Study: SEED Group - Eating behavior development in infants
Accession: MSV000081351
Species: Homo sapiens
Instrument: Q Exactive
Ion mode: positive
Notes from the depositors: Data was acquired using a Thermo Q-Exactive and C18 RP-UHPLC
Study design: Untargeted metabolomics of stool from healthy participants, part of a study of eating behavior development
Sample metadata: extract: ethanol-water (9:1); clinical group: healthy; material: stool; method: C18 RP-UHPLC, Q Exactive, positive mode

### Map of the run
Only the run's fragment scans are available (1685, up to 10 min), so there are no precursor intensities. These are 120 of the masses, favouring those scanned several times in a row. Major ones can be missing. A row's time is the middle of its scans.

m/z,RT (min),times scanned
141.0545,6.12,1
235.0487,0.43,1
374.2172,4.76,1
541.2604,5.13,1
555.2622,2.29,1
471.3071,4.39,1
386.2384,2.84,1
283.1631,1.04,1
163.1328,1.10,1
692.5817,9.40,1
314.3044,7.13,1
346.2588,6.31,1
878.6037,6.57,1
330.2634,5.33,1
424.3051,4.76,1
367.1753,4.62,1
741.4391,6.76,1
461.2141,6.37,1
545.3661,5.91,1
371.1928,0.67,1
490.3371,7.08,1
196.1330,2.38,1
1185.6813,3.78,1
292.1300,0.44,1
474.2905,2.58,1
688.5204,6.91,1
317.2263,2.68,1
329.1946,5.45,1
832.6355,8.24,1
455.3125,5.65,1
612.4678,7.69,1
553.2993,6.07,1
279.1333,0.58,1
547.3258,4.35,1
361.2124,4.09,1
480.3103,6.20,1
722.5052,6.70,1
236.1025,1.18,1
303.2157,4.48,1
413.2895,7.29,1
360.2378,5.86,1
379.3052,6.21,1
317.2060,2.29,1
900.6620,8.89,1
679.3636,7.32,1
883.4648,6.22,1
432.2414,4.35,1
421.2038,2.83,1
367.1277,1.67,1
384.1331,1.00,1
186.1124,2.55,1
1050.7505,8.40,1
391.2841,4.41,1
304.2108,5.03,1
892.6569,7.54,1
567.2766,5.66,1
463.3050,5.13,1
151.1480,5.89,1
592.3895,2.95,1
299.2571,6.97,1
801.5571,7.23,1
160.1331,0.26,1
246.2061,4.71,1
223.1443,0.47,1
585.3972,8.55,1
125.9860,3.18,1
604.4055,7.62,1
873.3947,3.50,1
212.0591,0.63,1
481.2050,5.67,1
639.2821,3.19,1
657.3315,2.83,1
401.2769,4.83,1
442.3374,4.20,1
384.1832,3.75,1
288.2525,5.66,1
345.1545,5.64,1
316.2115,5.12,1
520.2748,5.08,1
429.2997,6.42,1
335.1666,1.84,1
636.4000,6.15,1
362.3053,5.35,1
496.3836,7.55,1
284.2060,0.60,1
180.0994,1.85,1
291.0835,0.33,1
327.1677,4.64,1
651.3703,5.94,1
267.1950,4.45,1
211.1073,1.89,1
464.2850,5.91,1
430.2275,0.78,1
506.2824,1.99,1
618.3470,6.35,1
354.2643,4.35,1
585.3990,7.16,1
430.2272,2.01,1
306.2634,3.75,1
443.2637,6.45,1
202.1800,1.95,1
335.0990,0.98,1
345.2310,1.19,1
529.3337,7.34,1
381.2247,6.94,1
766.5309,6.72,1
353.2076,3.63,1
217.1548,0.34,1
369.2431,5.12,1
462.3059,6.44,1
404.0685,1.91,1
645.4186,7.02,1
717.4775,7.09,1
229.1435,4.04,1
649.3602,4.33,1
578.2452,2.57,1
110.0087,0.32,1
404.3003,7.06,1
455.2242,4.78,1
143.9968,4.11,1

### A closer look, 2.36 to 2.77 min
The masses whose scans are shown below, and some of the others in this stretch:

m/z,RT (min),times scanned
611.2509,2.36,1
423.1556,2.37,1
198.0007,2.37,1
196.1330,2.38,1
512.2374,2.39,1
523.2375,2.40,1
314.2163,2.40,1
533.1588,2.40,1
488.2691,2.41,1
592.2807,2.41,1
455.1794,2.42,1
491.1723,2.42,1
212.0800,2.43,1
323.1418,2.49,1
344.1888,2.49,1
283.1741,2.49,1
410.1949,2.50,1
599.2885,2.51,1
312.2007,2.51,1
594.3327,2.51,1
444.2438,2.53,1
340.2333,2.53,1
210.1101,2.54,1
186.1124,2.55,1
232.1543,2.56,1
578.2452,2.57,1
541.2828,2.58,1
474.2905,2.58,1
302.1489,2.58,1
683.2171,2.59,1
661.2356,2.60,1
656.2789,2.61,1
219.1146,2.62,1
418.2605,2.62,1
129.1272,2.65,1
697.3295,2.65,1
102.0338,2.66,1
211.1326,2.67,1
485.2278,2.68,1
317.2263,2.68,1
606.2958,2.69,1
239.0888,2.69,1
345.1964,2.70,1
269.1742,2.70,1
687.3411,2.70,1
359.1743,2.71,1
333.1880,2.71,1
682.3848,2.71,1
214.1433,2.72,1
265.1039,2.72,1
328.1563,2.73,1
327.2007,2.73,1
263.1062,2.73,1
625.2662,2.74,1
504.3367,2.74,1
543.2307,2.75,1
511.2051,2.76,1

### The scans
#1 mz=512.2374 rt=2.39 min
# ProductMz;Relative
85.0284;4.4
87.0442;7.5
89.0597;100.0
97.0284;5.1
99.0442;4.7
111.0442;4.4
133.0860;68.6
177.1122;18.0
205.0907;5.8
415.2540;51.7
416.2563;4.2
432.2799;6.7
[M+NH4]+ of C18H38O13S, probably O=S(=O)(O)OCCOCCOCCOCCOCCOCCOCCOCCOCCO. (p = 0.70). Likely class: Organic sulfuric acids and derivatives.
Structure candidates for C18H38O13S [M+NH4]+, most likely first: O=S(=O)(O)OCCOCCOCCOCCOCCOCCOCCOCCOCCO (0.70) | something else (0.30)
Peaks: 85.0284 C4H5O2+ | 87.0442 C4H7O2+ | 89.0597 C4H9O2+ (*CCOCCO) | 97.0284 C5H5O2+ | 99.0442 C5H7O2+ | 111.0442 C6H7O2+ | 133.0860 C6H13O3+ (*CCOCCOCCO) | 177.1122 C8H17O4+ (*CCOCCOCCOCCO) | 415.2540 C18H39O10+ (*OCCOCCOCCOCCOCCOCCOCCOCCOCCO)

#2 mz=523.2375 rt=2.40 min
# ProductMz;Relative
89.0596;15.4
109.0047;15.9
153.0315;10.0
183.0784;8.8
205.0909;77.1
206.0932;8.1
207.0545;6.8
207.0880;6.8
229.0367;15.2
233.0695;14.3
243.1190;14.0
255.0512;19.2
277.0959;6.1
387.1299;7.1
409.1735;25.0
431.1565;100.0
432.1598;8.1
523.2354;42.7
Tentative composition C21H40NaO13+. Another ion of the same compound would help confirm this. Much of the strong signal is not assigned to this ion.

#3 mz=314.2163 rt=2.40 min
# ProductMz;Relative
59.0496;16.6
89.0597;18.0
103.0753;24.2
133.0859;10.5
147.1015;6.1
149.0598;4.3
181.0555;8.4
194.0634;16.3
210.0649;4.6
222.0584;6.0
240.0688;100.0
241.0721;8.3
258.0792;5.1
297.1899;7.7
Tentative composition C13H32NO7+. This scan alone may not settle the call. Much of the strong signal is not assigned to this ion.

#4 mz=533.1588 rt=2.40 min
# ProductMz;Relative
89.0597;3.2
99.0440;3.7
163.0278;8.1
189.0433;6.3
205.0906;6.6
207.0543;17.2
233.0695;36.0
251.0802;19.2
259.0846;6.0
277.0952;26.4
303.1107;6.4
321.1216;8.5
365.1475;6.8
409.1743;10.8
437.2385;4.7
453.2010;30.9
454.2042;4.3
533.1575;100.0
Precursor loses SO3 to 453.2010. Small ions: 89.0597 C4H9O2+. Formula: undetermined. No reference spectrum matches.

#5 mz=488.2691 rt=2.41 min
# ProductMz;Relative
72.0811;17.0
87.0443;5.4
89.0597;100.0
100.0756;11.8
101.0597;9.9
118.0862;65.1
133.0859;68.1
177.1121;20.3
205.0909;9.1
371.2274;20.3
Tentative composition C20H42NO12+. (p = 0.84).
Peaks: 87.0443 C4H7O2+ | 89.0597 C4H9O2+ | 101.0597 C5H9O2+ | 133.0859 C6H13O3+ | 177.1121 C8H17O4+ | 371.2274 C16H35O9+

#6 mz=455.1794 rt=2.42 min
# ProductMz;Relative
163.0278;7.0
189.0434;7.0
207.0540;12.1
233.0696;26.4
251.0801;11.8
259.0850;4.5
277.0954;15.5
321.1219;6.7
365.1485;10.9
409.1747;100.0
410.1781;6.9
Likely metal adduct ion. (p = 0.56)

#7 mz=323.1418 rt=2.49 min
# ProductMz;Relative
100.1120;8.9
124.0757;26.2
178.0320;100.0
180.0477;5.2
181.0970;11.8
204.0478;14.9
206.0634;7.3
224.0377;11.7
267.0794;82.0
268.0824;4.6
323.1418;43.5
C16H23N2O3S+; most likely C16H22N2O3S as [M+H]+. No structure assigned. (p = 0.78).
Peaks: 100.1120 C6H14N+ | 124.0757 C7H10NO+ | 178.0320 C9H8NOS+ | 180.0477 C9H10NOS+ | 181.0970 C9H13N2O2+ | 204.0478 C11H10NOS+ | 206.0634 C11H12NOS+ | 224.0377 C10H10NO3S+ | 267.0794 C12H15N2O3S+ | 323.1418 C16H23N2O3S+ (precursor)

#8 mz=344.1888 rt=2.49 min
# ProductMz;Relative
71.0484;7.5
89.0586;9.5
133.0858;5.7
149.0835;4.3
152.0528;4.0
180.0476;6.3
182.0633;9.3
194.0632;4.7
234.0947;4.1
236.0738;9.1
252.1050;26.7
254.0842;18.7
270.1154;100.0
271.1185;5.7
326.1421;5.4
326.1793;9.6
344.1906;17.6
C17H30NO4S+; most likely C17H29NO4S as [M+H]+. No structure assigned. (p = 0.78).
Peaks: 71.0484 C4H7O+ | 152.0528 C8H10NS+ | 180.0476 C9H10NOS+ | 182.0633 C9H12NOS+ | 270.1154 C13H20NO3S+ | 326.1793 C17H28NO3S+ | 344.1906 C17H30NO4S+ (precursor)

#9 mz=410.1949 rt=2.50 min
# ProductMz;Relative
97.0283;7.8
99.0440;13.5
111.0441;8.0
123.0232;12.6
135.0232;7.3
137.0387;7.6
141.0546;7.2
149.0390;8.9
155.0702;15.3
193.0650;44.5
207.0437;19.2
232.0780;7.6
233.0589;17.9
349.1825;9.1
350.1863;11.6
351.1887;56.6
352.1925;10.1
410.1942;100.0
Formula: undetermined. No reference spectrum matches.

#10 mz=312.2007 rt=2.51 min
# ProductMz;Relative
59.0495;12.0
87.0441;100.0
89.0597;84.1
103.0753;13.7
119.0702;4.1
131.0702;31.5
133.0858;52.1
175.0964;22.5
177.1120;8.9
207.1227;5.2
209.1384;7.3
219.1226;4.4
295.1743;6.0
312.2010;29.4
C13H30NO7+; most likely C13H26O7 as [M+NH4]+. No structure assigned. (p = 0.80).
Structure candidates for C13H26O7 [M+NH4]+, most likely first: COCCOCCOCCOCCOCCC(=O)OC (0.29) | OCCOCCOCCOCCOCCOCC1CO1 (0.04) | COCCOCCOCCOCCOCCOCC=O (0.04) | something else (0.63)
Peaks: 59.0495 C3H7O+ | 87.0441 C4H7O2+ | 89.0597 C4H9O2+ | 103.0753 C5H11O2+ | 119.0702 C5H11O3+ | 131.0702 C6H11O3+ | 133.0858 C6H13O3+ | 177.1120 C8H17O4+ | 207.1227 C9H19O5+ | 209.1384 C9H21O5+ | 219.1226 C10H19O5+ | 295.1743 C13H27O7+ | 312.2010 C13H30NO7+ (precursor)

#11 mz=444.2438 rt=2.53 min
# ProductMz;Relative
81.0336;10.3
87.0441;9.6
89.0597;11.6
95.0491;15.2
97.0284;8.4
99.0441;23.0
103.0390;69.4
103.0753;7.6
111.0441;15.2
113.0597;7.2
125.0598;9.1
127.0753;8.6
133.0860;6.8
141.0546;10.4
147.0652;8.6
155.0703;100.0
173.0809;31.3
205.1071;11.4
C18H38NO11+; most likely C18H34O11 as [M+NH4]+. No structure assigned. (p = 0.90). Likely class: Organooxygen compounds.
Structure candidates for C18H34O11 [M+NH4]+, most likely first: COCC1OC(OC2C(COC)OC(O)C(OC)C2OC)C(OC)C(OC)C1O (0.27) | COCC1OC(OC2C(CO)OC(O)C(OC)C2OC)C(OC)C(OC)C1OC (0.06) | something else (0.67)
Peaks: 81.0336 C5H5O+ | 87.0441 C4H7O2+ | 89.0597 C4H9O2+ | 95.0491 C6H7O+ | 97.0284 C5H5O2+ | 99.0441 C5H7O2+ | 103.0390 C4H7O3+ | 103.0753 C5H11O2+ | 111.0441 C6H7O2+ | 113.0597 C6H9O2+ | 125.0598 C7H9O2+ | 127.0753 C7H11O2+ | 133.0860 C6H13O3+ | 141.0546 C7H9O3+ | 147.0652 C6H11O4+ | 155.0703 C8H11O3+ | 173.0809 C8H13O4+ | 205.1071 C9H17O5+

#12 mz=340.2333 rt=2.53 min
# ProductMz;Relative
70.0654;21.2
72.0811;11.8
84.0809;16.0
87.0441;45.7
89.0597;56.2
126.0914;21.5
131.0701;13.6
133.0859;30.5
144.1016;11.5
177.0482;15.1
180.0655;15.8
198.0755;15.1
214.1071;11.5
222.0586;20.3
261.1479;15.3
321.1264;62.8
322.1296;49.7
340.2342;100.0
Tentative composition C15H34NO7+. Another ion of the same compound would help confirm this. (p = 0.65).
Peaks: 70.0654 C4H8N+ | 72.0811 C4H10N+ | 84.0809 C5H10N+ | 87.0441 C4H7O2+ | 89.0597 C4H9O2+ | 126.0914 C7H12NO+ | 131.0701 C6H11O3+ | 133.0859 C6H13O3+ | 144.1016 C7H14NO2+ | 340.2342 C15H34NO7+ (precursor)

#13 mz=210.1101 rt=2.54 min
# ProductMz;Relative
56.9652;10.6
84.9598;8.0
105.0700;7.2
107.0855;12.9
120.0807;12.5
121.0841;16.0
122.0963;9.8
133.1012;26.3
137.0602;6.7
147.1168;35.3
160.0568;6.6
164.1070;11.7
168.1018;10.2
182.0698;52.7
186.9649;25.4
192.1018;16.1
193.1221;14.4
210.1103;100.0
Composition C9H17NNaO3+; not identified further. Another ion of the same compound would help confirm this.

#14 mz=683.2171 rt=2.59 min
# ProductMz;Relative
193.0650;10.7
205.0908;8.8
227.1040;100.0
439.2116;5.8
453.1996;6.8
Tentative composition C29H40NaO17+. (p = 0.51).
Peaks: 193.0650 C14H9O+ | 227.1040 C13H16NaO2+ | 439.2116 C26H31O6+

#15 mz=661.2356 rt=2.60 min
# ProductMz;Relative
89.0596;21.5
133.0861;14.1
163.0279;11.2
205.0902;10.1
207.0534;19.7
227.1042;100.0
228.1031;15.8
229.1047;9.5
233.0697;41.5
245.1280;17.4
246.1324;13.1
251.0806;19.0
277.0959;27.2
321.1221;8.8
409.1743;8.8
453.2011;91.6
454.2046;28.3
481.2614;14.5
Small ions: 133.0861 C6H13O3+, 89.0596 C4H9O2+. Formula: undetermined. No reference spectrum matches.

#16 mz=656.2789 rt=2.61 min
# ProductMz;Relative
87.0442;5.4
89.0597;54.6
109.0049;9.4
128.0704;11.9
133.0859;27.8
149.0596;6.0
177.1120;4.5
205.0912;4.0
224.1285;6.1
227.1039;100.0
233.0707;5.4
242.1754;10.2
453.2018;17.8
Precursor loses C8H13NO5 to 453.2018. Small ions: 89.0597 C4H9O2+, 87.0442 C4H7O2+. Formula: undetermined. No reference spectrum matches.

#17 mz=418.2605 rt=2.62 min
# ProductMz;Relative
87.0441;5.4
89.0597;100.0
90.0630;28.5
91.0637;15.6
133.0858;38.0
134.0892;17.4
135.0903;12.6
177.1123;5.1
Small ions: 89.0597 C4H9O2+, 87.0441 C4H7O2+. Formula: undetermined. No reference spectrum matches.

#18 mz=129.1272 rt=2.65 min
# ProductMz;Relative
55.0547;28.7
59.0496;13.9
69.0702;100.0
C8H17O+; most likely C8H16O as [M+H]+. No structure assigned. (p = 0.86).
Peaks: 55.0547 C4H7+ | 59.0496 C3H7O+ | 69.0702 C5H9+

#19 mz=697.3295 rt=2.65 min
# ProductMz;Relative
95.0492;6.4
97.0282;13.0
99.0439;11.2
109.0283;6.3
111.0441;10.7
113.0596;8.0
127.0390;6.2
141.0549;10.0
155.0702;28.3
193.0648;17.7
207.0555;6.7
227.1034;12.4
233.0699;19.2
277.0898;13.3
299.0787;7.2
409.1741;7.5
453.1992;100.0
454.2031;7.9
Small ions: 141.0549 C7H9O3+, 111.0441 C6H7O2+, 95.0492 C6H7O+. Formula: undetermined. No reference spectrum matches.

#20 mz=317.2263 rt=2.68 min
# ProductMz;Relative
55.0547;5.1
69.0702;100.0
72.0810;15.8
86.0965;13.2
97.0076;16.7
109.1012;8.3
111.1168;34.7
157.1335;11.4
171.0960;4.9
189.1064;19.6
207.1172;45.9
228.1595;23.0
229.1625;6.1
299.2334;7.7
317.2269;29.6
Small ions: 111.1168 C8H15+, 109.1012 C8H13+, 86.0965 C5H12N+, 72.0810 C4H10N+, 69.0702 C5H9+, 55.0547 C4H7+. Formula: undetermined. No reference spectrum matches.

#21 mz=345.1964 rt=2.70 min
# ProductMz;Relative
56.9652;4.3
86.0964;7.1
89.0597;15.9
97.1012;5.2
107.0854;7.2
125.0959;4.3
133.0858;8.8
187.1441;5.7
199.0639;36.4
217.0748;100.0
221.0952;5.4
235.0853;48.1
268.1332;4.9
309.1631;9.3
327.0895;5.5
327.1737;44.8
Small ions: 107.0854 C8H11+, 97.1012 C7H13+, 89.0597 C4H9O2+, 86.0964 C5H12N+. Formula: undetermined. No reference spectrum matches.

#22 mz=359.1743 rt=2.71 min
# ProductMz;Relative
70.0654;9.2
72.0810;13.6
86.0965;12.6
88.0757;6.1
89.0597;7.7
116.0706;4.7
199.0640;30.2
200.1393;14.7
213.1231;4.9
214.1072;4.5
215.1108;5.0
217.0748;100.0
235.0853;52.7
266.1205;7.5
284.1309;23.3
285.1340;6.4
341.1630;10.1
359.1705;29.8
Precursor loses H2O to 341.1630. Small ions: 89.0597 C4H9O2+, 88.0757 C4H10NO+, 86.0965 C5H12N+, 72.0810 C4H10N+, 70.0654 C4H8N+. Tentative formulas, best first: C15H27N4O4S+ 0.34. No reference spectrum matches.

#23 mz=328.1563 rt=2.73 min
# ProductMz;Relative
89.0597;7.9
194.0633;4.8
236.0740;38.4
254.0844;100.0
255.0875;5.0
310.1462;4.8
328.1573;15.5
Small ions: 89.0597 C4H9O2+. Tentative formulas, best first: C16H26NO4S+ 0.17. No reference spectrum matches.

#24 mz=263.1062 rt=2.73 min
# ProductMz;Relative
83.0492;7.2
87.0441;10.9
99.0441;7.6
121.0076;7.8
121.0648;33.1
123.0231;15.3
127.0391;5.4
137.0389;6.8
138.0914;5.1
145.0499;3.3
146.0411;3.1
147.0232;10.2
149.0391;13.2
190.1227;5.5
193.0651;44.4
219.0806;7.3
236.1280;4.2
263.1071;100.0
Tentative composition C18H15O2+. (p = 0.61).
Peaks: 83.0492 C5H7O+ | 87.0441 C4H7O2+ | 99.0441 C5H7O2+ | 121.0648 C8H9O+ | 193.0651 C14H9O+ | 219.0806 C16H11O+ | 263.1071 C18H15O2+ (precursor)

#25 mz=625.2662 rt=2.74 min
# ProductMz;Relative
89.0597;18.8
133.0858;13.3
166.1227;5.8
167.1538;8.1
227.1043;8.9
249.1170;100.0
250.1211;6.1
Small ions: 167.1538 C10H19N2+, 89.0597 C4H9O2+. Formula: undetermined. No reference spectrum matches.

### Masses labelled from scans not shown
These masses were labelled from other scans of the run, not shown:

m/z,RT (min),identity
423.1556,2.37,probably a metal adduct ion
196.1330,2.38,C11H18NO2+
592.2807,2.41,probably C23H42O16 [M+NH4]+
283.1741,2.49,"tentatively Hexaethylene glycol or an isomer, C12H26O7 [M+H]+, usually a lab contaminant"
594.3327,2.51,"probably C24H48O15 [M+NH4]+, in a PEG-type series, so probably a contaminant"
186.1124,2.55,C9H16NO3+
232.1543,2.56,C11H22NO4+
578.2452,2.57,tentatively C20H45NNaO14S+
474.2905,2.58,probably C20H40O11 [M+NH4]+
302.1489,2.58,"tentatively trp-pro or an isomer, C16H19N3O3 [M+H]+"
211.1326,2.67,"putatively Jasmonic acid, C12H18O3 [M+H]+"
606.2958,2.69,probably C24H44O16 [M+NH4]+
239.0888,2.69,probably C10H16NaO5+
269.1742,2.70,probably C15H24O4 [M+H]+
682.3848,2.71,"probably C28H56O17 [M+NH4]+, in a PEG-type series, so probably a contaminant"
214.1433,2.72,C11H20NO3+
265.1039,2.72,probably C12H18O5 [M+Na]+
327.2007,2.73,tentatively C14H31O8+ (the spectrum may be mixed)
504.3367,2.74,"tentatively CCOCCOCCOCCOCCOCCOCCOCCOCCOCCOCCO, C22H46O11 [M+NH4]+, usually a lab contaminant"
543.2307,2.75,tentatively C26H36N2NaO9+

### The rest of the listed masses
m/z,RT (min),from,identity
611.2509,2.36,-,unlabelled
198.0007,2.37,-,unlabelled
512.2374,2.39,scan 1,"likely O=S(=O)(O)OCCOCCOCCOCCOCCOCCOCCOCCOCCO, C18H38O13S [M+NH4]+, usually a lab contaminant"
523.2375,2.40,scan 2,tentatively C21H40NaO13+ (the spectrum may be mixed)
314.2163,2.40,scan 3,tentatively C13H32NO7+ (the spectrum may be mixed)
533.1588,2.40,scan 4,unlabelled
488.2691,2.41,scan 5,tentatively C20H42NO12+
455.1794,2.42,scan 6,probably a metal adduct ion
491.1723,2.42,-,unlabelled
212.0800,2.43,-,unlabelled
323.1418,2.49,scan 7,probably C16H22N2O3S [M+H]+
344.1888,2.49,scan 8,probably C17H29NO4S [M+H]+
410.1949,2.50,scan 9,unlabelled
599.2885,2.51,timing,"probably [M+Na]+ of the molecule that gives 594.3327 (C24H48O15), in a PEG-type series, so probably a contaminant"
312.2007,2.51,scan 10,probably C13H26O7 [M+NH4]+
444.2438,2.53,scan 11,probably C18H34O11 [M+NH4]+
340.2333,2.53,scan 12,tentatively C15H34NO7+
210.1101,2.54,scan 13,probably C9H17NNaO3+
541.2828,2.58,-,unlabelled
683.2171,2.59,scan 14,tentatively C29H40NaO17+
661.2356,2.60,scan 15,unlabelled
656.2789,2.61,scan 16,unlabelled
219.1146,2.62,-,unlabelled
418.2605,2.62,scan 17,unlabelled
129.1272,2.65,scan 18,probably C8H16O [M+H]+
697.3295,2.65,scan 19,unlabelled
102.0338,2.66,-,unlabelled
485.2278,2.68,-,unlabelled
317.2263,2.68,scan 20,unlabelled
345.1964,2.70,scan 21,unlabelled
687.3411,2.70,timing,"probably [M+Na]+ of the molecule that gives 682.3848 (C28H56O17), in a PEG-type series, so probably a contaminant"
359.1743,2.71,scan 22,unlabelled
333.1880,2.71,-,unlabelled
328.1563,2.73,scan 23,unlabelled
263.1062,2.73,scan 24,tentatively C18H15O2+
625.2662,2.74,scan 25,unlabelled
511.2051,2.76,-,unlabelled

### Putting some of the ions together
- At 2.51 min, 2 masses probably come from one molecule, C24H48O15, in a PEG-type series, so probably a contaminant: 594.3327 [M+NH4]+ and 599.2885 [M+Na]+.
- At 2.71 min, 2 masses probably come from one molecule, C28H56O17, in a PEG-type series, so probably a contaminant: 682.3848 [M+NH4]+ and 687.3411 [M+Na]+.